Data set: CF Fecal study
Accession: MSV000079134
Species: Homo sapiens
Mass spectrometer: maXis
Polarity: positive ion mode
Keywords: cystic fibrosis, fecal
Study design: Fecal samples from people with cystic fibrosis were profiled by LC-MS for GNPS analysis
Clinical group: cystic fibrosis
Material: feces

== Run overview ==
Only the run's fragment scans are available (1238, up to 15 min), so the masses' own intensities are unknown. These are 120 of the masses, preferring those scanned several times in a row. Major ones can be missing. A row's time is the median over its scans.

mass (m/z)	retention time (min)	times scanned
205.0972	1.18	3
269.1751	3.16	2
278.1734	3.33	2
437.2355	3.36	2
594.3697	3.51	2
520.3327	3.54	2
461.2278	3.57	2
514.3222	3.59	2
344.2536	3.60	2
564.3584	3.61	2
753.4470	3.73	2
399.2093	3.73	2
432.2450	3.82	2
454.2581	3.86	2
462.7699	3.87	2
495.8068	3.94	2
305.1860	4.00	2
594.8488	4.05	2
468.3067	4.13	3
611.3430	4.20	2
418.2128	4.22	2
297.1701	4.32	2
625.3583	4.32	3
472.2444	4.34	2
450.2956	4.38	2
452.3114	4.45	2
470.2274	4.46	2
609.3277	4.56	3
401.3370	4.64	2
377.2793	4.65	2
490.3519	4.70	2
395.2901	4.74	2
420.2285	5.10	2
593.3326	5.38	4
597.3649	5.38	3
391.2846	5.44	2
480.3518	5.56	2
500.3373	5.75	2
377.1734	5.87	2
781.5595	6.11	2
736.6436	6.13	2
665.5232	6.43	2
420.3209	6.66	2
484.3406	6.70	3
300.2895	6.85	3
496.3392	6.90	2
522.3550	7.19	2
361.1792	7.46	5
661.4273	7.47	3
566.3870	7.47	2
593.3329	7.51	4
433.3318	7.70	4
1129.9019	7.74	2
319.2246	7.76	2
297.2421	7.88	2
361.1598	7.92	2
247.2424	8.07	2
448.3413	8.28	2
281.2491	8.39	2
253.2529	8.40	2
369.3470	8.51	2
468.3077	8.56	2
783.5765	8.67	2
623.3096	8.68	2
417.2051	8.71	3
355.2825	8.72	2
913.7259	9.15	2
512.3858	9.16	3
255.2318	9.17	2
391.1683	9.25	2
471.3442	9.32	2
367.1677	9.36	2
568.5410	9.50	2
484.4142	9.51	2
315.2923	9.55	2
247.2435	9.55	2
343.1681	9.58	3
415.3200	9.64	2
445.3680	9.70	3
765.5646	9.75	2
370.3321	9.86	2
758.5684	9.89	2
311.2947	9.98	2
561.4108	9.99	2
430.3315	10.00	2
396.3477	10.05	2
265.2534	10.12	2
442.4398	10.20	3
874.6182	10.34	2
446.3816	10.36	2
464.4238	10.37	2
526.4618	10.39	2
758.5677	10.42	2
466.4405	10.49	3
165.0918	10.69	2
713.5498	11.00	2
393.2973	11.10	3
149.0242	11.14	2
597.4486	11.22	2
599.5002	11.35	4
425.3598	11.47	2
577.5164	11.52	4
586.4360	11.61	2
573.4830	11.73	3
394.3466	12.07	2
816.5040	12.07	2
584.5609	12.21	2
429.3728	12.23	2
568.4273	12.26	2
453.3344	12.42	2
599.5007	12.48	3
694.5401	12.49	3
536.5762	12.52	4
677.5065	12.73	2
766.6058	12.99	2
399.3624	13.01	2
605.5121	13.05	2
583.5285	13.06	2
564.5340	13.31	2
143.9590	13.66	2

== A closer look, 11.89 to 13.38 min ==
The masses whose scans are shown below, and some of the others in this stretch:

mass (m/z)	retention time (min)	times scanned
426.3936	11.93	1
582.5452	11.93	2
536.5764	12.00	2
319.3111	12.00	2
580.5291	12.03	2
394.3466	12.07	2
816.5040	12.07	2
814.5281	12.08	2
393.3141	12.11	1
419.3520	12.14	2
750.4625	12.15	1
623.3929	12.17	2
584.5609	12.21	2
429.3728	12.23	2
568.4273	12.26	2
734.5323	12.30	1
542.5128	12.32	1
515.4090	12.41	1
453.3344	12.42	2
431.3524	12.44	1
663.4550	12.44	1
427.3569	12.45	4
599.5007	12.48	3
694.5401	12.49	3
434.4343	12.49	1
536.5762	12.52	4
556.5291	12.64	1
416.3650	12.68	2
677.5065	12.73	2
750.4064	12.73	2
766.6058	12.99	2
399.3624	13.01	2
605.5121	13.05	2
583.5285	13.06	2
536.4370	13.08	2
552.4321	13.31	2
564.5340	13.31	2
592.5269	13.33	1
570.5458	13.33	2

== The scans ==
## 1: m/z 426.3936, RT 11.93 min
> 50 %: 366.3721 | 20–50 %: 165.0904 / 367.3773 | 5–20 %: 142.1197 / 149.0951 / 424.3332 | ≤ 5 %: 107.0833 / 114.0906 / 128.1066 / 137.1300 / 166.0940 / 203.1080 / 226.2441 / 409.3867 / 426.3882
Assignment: Tentative composition C26H52NO3+.
Peak formulas, by exact mass:
- 366.3721: C24H48NO+
- 165.0904: C10H13O2+
- 149.0951: C10H13O+

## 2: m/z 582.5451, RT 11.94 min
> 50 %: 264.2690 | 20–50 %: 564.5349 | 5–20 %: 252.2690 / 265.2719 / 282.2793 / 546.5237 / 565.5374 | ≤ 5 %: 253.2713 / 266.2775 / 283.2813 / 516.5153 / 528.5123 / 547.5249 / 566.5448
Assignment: C36H72NO4+; most likely C36H71NO4 as [M+H]+. No structure assigned. Likely class: Sphingolipids.
Peak formulas, by exact mass:
- 564.5349: C36H70NO3+
- 546.5237: C36H68NO2+
- 282.2793: C18H36NO+
- 264.2690: C18H34N+
- 252.2690: C17H34N+

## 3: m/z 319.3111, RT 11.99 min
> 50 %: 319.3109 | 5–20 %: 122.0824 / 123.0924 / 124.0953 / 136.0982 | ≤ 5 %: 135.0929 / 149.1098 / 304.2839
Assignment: The ion is C21H39N2+. A better scan would help confirm this.

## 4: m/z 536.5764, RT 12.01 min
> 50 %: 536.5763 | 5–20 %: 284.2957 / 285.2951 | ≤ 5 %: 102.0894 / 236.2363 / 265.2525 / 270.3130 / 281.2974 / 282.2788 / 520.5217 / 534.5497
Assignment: Tentatively N-octadecyloctadecanamide, CCCCCCCCCCCCCCCCCCNC(=O)CCCCCCCCCCCCCCCCC or a related isomer (C36H73NO, [M+H]+). A better scan would help confirm this.
Peak formulas, by exact mass:
- 536.5763: precursor
- 284.2957: C18H38NO+
- 282.2788: C18H36NO+
- 265.2525: C18H33O+
- 236.2363: C16H30N+

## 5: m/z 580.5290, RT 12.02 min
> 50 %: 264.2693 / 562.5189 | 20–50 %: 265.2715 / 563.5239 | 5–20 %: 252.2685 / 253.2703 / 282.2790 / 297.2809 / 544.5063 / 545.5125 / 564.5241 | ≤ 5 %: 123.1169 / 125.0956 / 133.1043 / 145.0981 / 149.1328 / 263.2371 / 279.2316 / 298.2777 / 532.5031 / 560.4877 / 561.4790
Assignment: C36H70NO4+; most likely C36H69NO4 as [M+H]+. No structure assigned.
Peak formulas, by exact mass:
- 562.5189: C36H68NO3+
- 544.5063: C36H66NO2+
- 282.2790: C18H36NO+
- 279.2316: C18H31O2+
- 264.2693: C18H34N+
- 263.2371: C18H31O+
- 252.2685: C17H34N+
- 125.0956: C8H13O+

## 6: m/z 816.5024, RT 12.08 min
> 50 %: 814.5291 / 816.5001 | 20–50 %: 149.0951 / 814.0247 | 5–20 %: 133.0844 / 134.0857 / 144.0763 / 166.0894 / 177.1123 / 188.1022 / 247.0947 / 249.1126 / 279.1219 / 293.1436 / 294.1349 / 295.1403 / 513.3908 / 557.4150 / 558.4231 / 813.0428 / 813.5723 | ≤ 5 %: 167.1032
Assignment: Small ions: 144.0763 C5H10N3O2+.

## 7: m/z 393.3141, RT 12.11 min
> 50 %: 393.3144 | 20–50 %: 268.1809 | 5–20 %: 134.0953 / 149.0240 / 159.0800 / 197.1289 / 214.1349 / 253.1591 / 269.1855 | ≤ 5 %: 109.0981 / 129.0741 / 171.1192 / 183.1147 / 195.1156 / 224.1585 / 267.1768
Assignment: Candidate ion formulas, none certain: C28H41O+, score 0.46.

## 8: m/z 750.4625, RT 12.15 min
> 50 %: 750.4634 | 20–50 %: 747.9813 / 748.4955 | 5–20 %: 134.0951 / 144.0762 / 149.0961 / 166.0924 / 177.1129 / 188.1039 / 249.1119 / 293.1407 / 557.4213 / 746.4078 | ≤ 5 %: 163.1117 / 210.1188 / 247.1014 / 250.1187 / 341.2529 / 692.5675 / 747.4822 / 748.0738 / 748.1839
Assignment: Small ions: 149.0961 C10H13O+, 144.0762 C5H10N3O2+.

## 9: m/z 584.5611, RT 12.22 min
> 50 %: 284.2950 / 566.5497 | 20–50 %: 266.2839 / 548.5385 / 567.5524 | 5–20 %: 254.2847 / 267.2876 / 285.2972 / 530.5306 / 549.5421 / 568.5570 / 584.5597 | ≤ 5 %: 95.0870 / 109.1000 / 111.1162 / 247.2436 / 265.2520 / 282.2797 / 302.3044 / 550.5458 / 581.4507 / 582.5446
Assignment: Tentatively the lipid Cer 36:0;O3 (C36H73NO4, [M+H]+).
Peak formulas, by exact mass:
- 584.5597: precursor
- 566.5497: C36H72NO3+
- 548.5385: C36H70NO2+
- 530.5306: C36H68NO+
- 302.3044: C18H40NO2+
- 284.2950: C18H38NO+
- 266.2839: C18H36N+
- 254.2847: C17H36N+

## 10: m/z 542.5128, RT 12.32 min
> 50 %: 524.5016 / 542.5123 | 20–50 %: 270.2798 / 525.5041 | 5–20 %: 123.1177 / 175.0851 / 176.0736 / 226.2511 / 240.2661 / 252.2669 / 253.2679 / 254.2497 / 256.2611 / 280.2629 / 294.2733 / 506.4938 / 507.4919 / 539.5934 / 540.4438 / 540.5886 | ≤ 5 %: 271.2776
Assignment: C33H68NO4+; most likely C33H67NO4 as [M+H]+. No structure assigned. Likely class: Sphingolipids. A better scan would help confirm this.
Peak formulas, by exact mass:
- 542.5123: precursor
- 524.5016: C33H66NO3+
- 506.4938: C33H64NO2+
- 280.2629: C18H34NO+
- 270.2798: C17H36NO+
- 252.2669: C17H34N+
- 123.1177: C9H15+

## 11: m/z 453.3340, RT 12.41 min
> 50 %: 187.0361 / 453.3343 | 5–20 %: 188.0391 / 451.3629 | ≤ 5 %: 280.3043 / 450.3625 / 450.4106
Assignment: The ion is C28H46NaO3+. Another ion of the same compound would help confirm this.
Peak formulas, by exact mass:
- 453.3343: precursor
- 187.0361: C9H8NaO3+

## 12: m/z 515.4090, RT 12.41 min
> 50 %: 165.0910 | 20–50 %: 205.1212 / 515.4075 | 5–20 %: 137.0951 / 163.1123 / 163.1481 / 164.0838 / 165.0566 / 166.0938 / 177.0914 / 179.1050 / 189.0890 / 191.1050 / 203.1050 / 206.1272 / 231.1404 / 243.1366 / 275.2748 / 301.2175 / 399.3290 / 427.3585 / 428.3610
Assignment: The ion is C33H55O4+.
Peak formulas, by exact mass:
- 515.4075: precursor
- 427.3585: C29H47O2+
- 301.2175: C20H29O2+
- 275.2748: C20H35+
- 243.1366: C16H19O2+
- 205.1212: C13H17O2+
- 177.0914: C11H13O2+
- 165.0910: C10H13O2+
- 163.1481: C12H19+
- 163.1123: C11H15O+
- 137.0951: C9H13O+

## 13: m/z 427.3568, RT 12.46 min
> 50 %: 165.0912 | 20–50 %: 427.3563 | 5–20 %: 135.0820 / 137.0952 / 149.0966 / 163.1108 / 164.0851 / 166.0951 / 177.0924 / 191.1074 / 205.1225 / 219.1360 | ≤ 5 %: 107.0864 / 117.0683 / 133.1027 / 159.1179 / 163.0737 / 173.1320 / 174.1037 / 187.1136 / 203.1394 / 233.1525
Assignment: The ion is C29H47O2+.
Ranked candidates for C29H46O2 [M+H]+:
- CC(C)=CCCC(C)=CCCC(C)CCCC1(C)CCc2c(C)c(O)c(C)c(C)c2O1: 0.29
- other: 0.71
Peak formulas, by exact mass:
- 427.3563: precursor
- 205.1225: C13H17O2+
- 191.1074: C12H15O2+
- 165.0912: C10H13O2+
- 163.1108: C11H15O+
- 149.0966: C10H13O+
- 137.0952: C9H13O+

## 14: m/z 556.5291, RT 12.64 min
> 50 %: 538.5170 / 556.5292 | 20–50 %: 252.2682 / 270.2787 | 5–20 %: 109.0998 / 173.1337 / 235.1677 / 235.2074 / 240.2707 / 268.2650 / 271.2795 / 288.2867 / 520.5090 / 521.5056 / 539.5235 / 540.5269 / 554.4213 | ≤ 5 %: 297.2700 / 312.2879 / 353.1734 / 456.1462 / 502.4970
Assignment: C34H70NO4+; most likely C34H69NO4 as [M+H]+. No structure assigned. A better scan would help confirm this.
Peak formulas, by exact mass:
- 556.5292: precursor
- 538.5170: C34H68NO3+
- 520.5090: C34H66NO2+
- 502.4970: C34H64NO+
- 312.2879: C19H38NO2+
- 270.2787: C17H36NO+
- 252.2682: C17H34N+
- 235.1677: C15H23O2+

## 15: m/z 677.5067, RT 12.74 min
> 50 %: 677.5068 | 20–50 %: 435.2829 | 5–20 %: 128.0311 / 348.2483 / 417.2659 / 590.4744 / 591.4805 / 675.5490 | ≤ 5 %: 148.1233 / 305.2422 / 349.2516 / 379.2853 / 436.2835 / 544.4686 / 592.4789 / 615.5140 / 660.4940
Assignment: C37H70N2NaO7+; most likely C37H70N2O7 as [M+Na]+. No structure assigned.
Ranked candidates for C37H70N2O7 [M+Na]+:
- CC(C)CCCCCCCCCCCC(=O)OC(CCCCCCCCCCCC(C)C)CC(=O)NCC(=O)NC(CO)C(=O)O: 0.48
- NAGlySer 15:0/17:0, CCCCCCCCCCCCCCC(=O)OC(CCCCCCCC)CCCCCCCC(=O)NCC(=O)NC(CO)C(=O)O: 0.07
- CCCC(C)CCCCCCCCCC(CC(=O)NCC(=O)NC(CO)C(=O)O)OC(=O)CCCCCCCCCCCC(C)C: 0.05
- other: 0.40
Peak formulas, by exact mass:
- 677.5068: precursor
- 544.4686: C33H63NNaO3+
- 435.2829: C22H40N2NaO5+
- 379.2853: C23H39O4+
- 305.2422: C15H33N2O4+
- 128.0311: C3H7NNaO3+

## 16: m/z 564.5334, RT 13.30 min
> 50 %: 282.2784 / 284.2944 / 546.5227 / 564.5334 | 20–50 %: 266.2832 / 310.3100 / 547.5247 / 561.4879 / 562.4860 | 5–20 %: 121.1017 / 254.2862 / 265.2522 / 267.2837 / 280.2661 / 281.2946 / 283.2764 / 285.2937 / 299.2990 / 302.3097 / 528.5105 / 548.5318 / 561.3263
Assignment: C36H70NO3+; most likely C36H69NO3 as [M+H]+. No structure assigned. Likely class: Sphingolipids.
Peak formulas, by exact mass:
- 564.5334: precursor
- 546.5227: C36H68NO2+
- 528.5105: C36H66NO+
- 310.3100: C20H40NO+
- 284.2944: C18H38NO+
- 282.2784: C18H36NO+
- 266.2832: C18H36N+
- 265.2522: C18H33O+
- 121.1017: C9H13+

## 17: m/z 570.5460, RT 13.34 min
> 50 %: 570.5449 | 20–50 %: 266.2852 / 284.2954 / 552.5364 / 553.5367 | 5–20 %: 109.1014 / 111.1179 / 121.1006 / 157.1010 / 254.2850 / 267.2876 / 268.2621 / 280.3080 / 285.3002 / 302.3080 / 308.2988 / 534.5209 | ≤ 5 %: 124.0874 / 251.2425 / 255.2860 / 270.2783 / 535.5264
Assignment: [M+H]+ of Cer 35:0;O3, C35H71NO4.
Peak formulas, by exact mass:
- 570.5449: precursor
- 552.5364: C35H70NO3+
- 534.5209: C35H68NO2+
- 284.2954: C18H38NO+
- 270.2783: C17H36NO+
- 268.2621: C17H34NO+
- 266.2852: C18H36N+
- 254.2850: C17H36N+
- 157.1010: C12H13+
- 121.1006: C9H13+
- 109.1014: C8H13+

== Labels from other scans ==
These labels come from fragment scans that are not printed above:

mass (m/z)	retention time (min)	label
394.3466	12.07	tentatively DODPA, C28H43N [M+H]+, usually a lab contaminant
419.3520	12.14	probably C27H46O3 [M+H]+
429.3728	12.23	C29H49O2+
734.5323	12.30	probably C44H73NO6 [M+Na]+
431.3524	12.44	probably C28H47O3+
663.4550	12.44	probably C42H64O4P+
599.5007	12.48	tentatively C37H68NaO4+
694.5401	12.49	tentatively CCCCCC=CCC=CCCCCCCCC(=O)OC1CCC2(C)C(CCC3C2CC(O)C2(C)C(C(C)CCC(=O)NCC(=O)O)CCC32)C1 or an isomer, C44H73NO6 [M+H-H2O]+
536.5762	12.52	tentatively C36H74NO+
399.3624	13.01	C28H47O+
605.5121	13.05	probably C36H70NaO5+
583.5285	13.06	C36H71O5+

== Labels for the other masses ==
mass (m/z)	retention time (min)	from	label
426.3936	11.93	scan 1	tentatively C26H52NO3+
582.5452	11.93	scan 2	probably C36H71NO4 [M+H]+
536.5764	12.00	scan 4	tentatively N-octadecyloctadecanamide or an isomer, C36H73NO [M+H]+, usually a lab contaminant
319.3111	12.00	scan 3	probably C21H39N2+
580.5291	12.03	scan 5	probably C36H69NO4 [M+H]+
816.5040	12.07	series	likely a PEG-type polymer or detergent, in a series with steps of C2H4O
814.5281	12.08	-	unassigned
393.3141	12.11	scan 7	unassigned
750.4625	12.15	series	likely a PEG-type polymer or detergent, in a series with steps of C2H4O
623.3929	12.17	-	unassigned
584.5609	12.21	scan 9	tentatively Cer 36:0;O3, C36H73NO4 [M+H]+
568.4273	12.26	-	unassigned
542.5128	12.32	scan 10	probably C33H67NO4 [M+H]+
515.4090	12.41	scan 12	C33H55O4+
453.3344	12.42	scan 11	probably C28H46NaO3+
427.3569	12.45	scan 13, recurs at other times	C29H47O2+ (perhaps background, or a peak's tail)
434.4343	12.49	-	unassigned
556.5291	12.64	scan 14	probably C34H69NO4 [M+H]+
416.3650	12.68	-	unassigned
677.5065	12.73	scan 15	probably C37H70N2O7 [M+Na]+
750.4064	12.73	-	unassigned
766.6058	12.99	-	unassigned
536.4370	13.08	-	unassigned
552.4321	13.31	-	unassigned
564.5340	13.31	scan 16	probably C36H69NO3 [M+H]+
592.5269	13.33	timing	probably [M+Na]+ of the molecule that gives 570.5458 (Cer 35:0;O3)
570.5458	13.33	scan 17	Cer 35:0;O3, C35H71NO4 [M+H]+

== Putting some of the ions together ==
- At 13.33 min, 2 masses probably come from one molecule, Cer 35:0;O3 (C35H71NO4): 570.5458 [M+H]+ and 592.5269 [M+Na]+.